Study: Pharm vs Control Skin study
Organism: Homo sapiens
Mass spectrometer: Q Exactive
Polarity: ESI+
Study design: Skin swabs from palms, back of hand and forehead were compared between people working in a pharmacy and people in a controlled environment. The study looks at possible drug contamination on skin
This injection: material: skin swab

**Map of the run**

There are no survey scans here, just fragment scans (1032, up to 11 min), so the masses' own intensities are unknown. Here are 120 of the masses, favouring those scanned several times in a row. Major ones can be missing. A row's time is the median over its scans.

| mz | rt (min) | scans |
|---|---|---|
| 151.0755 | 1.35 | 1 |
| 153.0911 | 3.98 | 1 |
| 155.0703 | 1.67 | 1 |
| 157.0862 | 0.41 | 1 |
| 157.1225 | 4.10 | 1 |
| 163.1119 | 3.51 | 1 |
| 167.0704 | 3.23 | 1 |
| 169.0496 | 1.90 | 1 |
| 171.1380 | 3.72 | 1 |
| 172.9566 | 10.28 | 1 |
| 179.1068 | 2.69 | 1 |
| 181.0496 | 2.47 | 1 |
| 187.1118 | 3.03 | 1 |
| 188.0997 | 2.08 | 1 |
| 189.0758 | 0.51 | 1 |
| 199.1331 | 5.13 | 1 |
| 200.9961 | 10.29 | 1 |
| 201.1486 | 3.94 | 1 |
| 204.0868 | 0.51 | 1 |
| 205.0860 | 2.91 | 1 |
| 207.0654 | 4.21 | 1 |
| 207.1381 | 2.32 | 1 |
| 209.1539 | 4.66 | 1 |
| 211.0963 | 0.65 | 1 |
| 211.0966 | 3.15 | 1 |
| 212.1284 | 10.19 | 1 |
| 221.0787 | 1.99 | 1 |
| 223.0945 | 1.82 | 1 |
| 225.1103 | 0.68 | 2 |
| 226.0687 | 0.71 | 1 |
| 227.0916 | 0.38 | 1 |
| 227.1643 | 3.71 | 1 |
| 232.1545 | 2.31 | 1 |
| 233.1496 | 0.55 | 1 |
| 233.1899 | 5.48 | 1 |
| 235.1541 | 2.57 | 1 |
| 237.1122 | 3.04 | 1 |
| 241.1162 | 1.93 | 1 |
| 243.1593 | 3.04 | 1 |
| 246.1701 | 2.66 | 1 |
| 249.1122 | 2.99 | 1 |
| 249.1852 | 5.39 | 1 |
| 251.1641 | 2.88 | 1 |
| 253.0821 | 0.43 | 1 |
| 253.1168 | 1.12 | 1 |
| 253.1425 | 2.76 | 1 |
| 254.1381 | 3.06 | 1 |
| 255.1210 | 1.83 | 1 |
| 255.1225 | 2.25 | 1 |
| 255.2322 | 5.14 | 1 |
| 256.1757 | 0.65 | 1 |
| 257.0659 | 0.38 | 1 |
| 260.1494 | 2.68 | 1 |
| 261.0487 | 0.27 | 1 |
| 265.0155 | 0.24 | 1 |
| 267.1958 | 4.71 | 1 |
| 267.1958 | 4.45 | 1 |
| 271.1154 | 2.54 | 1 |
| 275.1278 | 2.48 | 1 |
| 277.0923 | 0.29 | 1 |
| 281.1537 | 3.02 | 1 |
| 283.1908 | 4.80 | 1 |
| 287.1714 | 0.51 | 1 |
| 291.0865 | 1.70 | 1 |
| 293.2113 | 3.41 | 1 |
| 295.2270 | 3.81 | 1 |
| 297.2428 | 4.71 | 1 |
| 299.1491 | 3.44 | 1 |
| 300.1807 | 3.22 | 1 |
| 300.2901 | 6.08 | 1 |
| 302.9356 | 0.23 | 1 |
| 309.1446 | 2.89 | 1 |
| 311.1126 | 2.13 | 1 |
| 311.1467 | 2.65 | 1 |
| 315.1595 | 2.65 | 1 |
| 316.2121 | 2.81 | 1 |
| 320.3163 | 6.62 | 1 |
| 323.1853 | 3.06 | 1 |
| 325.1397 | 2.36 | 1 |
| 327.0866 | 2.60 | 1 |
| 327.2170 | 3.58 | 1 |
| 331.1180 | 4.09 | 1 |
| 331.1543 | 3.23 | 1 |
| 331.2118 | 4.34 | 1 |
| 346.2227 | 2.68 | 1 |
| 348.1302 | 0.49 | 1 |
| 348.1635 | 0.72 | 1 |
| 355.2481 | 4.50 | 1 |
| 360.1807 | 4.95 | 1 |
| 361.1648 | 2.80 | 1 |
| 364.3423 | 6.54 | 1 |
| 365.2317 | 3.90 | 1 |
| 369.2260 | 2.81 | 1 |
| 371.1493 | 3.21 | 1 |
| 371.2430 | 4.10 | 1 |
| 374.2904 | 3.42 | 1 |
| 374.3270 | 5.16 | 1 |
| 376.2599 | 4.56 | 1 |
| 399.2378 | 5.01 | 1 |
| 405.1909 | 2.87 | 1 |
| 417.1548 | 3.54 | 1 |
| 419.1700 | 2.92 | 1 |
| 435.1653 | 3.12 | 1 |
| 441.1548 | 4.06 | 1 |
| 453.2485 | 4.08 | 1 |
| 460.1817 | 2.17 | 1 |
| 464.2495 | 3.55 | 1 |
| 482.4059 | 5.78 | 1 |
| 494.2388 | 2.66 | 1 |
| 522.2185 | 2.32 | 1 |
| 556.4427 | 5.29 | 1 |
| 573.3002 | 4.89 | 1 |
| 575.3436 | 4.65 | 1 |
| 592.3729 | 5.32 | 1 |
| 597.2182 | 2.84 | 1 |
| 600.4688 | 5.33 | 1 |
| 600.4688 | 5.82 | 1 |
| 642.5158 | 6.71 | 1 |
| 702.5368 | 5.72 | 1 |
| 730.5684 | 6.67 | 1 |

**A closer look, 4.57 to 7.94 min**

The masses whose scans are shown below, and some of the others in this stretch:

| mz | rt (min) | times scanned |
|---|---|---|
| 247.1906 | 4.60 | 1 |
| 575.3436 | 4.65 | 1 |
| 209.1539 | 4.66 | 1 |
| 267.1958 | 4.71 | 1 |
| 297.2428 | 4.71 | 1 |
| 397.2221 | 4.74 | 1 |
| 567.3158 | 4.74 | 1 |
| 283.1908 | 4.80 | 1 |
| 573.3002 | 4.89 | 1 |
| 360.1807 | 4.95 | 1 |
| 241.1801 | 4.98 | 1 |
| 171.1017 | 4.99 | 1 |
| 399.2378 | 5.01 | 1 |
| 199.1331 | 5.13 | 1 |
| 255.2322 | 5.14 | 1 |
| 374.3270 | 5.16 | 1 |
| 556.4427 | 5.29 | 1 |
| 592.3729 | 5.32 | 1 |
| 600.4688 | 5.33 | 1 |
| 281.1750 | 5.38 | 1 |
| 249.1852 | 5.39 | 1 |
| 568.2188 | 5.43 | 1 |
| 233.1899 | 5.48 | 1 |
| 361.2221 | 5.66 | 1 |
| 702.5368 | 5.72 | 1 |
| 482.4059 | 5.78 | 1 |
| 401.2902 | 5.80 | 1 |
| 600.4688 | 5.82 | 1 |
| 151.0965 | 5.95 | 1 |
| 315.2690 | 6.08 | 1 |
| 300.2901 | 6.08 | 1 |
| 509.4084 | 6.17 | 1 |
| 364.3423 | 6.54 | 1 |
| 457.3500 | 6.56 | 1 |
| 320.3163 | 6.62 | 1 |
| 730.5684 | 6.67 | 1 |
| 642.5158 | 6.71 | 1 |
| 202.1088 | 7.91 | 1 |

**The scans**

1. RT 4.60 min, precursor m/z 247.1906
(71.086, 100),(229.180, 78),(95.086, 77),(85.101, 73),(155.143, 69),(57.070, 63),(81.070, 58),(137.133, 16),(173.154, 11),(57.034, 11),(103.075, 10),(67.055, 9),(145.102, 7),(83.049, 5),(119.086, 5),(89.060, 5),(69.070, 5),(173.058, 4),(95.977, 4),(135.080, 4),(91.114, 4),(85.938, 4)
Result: Probably MG 10:0, C13H26O4, as [M+H]+. (p = 0.85).
Fragment ions:
229.180: C13H25O3+ (loss of H2O)
173.154: C10H21O2+ (loss of C3H6O2)
155.143: C10H19O+ (loss of C3H8O3)
145.102: C11H13+
137.133: C10H17+
135.080: C9H11O+
119.086: C9H11+
103.075: C5H11O2+
95.086: C7H11+
89.060: C4H9O2+
85.101: C6H13+
83.049: C5H7O+
81.070: C6H9+
71.086: C5H11+
69.070: C5H9+
67.055: C5H7+
57.070: C4H9+
57.034: C3H5O+

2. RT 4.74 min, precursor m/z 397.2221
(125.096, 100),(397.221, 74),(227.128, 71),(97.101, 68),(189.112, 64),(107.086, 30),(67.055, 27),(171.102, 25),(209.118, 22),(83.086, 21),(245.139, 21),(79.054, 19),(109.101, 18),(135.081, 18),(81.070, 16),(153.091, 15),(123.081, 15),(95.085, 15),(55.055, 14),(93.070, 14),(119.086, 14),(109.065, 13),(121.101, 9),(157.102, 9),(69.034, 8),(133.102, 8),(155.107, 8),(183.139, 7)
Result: Tentative composition C21H33O7+. Another ion of the same compound would help confirm this. (p = 0.81).
Fragment ions:
397.221: precursor
245.139: C12H21O5+
227.128: C12H19O4+
209.118: C12H17O3+
189.112: C9H17O4+
183.139: C11H19O2+
171.102: C9H15O3+
157.102: C12H13+
155.107: C9H15O2+
153.091: C9H13O2+
135.081: C9H11O+
133.102: C10H13+
125.096: C8H13O+
121.101: C9H13+
119.086: C9H11+
109.101: C8H13+
109.065: C7H9O+
107.086: C8H11+
97.101: C7H13+
95.085: C7H11+
93.070: C7H9+
83.086: C6H11+
81.070: C6H9+
79.054: C6H7+
69.034: C4H5O+
67.055: C5H7+
55.055: C4H7+

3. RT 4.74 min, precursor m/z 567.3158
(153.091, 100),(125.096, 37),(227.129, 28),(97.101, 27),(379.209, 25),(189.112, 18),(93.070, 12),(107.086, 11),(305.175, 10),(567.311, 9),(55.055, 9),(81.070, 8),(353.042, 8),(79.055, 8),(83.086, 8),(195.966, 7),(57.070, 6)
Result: Small ions: 153.091 C9H13O2+, 125.096 C8H13O+, 107.086 C8H11+, 97.101 C7H13+, 93.070 C7H9+, 83.086 C6H11+, 81.070 C6H9+, 57.070 C4H9+, 55.055 C4H7+. Tentative formulas, best first: C28H48NaO10+, score 0.17; C29H44N4NaO6+, score 0.11.

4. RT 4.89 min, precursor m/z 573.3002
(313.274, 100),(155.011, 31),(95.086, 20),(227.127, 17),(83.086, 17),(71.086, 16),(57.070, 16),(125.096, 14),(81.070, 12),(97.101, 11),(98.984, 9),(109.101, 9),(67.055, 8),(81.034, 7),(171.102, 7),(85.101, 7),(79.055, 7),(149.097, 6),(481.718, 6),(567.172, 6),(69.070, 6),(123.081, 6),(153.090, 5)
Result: Small ions: 171.102 C9H15O3+, 125.096 C8H13O+, 109.101 C8H13+, 97.101 C7H13+, 95.086 C7H11+, 85.101 C6H13+, 83.086 C6H11+, 81.070 C6H9+, 81.034 C5H5O+, 79.055 C6H7+, 71.086 C5H11+, 69.070 C5H9+, 67.055 C5H7+.

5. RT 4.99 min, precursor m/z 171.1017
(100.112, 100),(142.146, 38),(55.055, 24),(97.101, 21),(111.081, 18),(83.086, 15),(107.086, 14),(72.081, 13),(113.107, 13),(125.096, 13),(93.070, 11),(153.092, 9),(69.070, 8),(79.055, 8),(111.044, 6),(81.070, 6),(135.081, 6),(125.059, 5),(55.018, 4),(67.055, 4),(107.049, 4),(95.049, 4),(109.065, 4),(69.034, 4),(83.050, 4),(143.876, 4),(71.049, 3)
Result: Ion C9H15O3+, likely [M+H]+ of C9H14O3; structure open. Much of the strong signal is not assigned to this ion.

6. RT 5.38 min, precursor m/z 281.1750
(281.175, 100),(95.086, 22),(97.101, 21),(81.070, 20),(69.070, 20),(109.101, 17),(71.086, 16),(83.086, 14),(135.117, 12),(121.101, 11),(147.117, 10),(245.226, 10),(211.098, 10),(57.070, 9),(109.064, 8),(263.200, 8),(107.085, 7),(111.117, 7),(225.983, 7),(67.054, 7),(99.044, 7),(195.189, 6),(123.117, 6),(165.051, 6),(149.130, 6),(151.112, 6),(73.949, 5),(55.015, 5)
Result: The ion is C16H25O4+. A better scan would help confirm this. (p = 0.95).
Fragment ions:
281.175: precursor
211.098: C11H15O4+ (loss of C5H10)
151.112: C10H15O+
147.117: C11H15+
135.117: C10H15+
123.117: C9H15+
121.101: C9H13+
111.117: C8H15+
109.101: C8H13+
109.064: C7H9O+
107.085: C8H11+
99.044: C5H7O2+
97.101: C7H13+
95.086: C7H11+
83.086: C6H11+
81.070: C6H9+
71.086: C5H11+
69.070: C5H9+
67.054: C5H7+
57.070: C4H9+

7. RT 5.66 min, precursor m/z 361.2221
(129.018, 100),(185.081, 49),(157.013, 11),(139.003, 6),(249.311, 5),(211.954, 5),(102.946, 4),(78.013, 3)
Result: Likely Tributyl citrate, CCCCOC(=O)CC(O)(CC(=O)OCCCC)C(=O)OCCCC (C18H32O7, [M+H]+). (p = 0.81). Class: Carboxylic acids and derivatives.
Structure candidates for C18H32O7 [M+H]+, most likely first:
81% Tributyl citrate, CCCCOC(=O)CC(O)(CC(=O)OCCCC)C(=O)OCCCC
5% tris(2-methylpropyl) 2-hydroxypropane-1,2,3-tricarboxylate, CC(C)COC(=O)CC(O)(CC(=O)OCC(C)C)C(=O)OCC(C)C
14% something else
Fragment ions:
185.081: C9H13O4+
157.013: C6H5O5+
129.018: C5H5O4+

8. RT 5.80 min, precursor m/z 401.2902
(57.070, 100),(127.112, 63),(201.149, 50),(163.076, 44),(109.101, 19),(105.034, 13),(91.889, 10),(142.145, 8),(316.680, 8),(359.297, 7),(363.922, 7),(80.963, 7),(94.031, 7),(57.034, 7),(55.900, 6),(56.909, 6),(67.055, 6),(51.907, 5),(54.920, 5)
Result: Ion C22H41O6+, likely [M+H]+ of C22H40O6; structure open. (p = 0.80).
Structure candidates for C22H42O7 [M+H-H2O]+, most likely first:
16% CCCCCCCC(=O)OCC(O)COCC(O)COC(=O)CCCCCCC
84% something else
Fragment ions:
201.149: C11H21O3+
163.076: C10H11O2+
127.112: C8H15O+
109.101: C8H13+
105.034: C7H5O+
67.055: C5H7+
57.070: C4H9+
57.034: C3H5O+

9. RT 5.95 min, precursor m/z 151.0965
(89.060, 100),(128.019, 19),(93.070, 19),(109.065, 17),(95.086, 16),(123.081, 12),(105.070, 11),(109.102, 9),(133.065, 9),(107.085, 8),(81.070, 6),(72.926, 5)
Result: Likely Triethylene glycol, OCCOCCOCCO (C6H14O4, [M+H]+). (p = 0.76). Class: Organooxygen compounds. A better scan would help confirm this.
Structure candidates for C6H14O4 [M+H]+, most likely first:
76% Triethylene glycol, OCCOCCOCCO
24% something else
Fragment ions:
89.060: C4H9O2+ (*CCOCCO)

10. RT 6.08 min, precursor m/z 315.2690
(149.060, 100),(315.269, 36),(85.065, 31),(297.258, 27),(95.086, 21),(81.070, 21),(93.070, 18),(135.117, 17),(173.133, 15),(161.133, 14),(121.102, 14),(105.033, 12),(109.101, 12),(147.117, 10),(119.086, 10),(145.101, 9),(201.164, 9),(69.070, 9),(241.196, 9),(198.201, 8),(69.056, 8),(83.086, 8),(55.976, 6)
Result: Tentative composition C22H35O+. (p = 0.59).
Structure candidates for C22H36O2 [M+H-H2O]+, most likely first:
13% Ganaxolone, CC(=O)C1CCC2C3CCC4CC(C)(O)CCC4(C)C3CCC12C
87% something else
Fragment ions:
315.269: precursor
297.258: C22H33+ (loss of H2O)
241.196: C18H25+ (loss of C4H10O)
201.164: C15H21+
173.133: C13H17+
161.133: C12H17+
147.117: C11H15+
145.101: C11H13+
135.117: C10H15+
121.102: C9H13+
119.086: C9H11+
109.101: C8H13+
105.033: C7H5O+
95.086: C7H11+
93.070: C7H9+
85.065: C5H9O+
83.086: C6H11+
81.070: C6H9+
69.070: C5H9+

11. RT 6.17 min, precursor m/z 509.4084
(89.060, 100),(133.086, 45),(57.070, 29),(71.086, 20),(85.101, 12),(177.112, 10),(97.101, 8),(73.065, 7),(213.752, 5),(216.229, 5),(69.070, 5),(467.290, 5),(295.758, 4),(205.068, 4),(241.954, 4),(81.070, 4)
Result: Small ions: 133.086 C6H13O3+, 97.101 C7H13+, 89.060 C4H9O2+, 85.101 C6H13+, 73.065 C4H9O+, 71.086 C5H11+. Possible markers: 133.086 (polyethylene glycol unit), 89.060 (polyethylene glycol unit).

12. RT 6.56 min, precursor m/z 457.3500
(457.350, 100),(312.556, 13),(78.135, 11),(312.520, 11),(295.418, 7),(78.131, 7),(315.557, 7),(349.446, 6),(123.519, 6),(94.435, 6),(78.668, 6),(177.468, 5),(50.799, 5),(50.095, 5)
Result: The ion is C24H50NaO6+. Another ion of the same compound would help confirm this.

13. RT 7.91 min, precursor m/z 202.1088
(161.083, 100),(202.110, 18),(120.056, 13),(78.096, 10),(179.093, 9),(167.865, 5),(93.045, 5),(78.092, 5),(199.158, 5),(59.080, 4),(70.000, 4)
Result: The ion is C10H12N5+. A better scan would help confirm this. (p = 0.98).
Fragment ions:
202.110: precursor
161.083: C8H9N4+ (loss of C2H3N)
120.056: C6H6N3+ (loss of C4H6N2)
93.045: C5H5N2+

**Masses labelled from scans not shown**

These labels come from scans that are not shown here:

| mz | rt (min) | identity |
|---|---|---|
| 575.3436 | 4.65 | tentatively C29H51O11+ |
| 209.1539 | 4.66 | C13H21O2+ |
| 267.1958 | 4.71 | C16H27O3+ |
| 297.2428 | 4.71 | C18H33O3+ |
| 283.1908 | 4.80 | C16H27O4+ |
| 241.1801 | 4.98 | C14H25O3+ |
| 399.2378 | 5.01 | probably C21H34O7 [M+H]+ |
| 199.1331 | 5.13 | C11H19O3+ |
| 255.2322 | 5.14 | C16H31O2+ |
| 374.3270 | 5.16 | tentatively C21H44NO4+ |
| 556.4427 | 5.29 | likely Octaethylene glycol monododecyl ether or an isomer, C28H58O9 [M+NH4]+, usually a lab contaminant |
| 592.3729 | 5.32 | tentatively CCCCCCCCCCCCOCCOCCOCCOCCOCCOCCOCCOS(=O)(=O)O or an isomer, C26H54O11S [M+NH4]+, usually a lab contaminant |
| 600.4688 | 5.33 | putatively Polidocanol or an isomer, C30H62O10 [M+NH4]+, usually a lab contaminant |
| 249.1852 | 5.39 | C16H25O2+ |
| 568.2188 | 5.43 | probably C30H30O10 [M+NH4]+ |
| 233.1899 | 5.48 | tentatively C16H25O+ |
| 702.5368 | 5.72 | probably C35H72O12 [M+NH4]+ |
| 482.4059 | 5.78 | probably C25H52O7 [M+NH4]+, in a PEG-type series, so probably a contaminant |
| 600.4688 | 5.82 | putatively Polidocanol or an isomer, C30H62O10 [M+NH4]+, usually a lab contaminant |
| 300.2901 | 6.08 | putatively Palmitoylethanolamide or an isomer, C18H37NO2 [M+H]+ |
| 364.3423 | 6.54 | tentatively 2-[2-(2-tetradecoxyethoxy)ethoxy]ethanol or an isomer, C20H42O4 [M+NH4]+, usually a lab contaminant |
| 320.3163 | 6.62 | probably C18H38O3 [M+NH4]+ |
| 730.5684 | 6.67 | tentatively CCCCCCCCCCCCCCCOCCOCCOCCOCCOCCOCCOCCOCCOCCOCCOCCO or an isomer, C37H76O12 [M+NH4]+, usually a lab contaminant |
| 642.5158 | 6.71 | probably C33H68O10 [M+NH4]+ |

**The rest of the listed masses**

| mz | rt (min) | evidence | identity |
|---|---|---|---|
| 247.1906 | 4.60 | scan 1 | likely MG 10:0, C13H26O4 [M+H]+ |
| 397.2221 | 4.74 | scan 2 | tentatively C21H33O7+ |
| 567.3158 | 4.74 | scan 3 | unknown |
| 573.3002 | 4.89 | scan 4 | unknown |
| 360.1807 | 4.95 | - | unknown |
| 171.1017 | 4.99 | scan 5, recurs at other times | probably C9H14O3 [M+H]+ (the spectrum may be mixed) (perhaps background, or a peak's tail) |
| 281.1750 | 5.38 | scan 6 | probably C16H25O4+ |
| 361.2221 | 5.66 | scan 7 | likely Tributyl citrate, C18H32O7 [M+H]+, usually a lab contaminant |
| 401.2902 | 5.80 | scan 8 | probably C22H40O6 [M+H]+ |
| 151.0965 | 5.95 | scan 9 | likely Triethylene glycol, C6H14O4 [M+H]+, usually a lab contaminant |
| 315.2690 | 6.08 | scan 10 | tentatively C22H35O+ |
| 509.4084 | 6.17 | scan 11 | unknown |
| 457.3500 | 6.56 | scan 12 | probably C24H50NaO6+ |
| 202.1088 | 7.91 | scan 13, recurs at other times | probably C10H12N5+ (perhaps background, or a peak's tail) |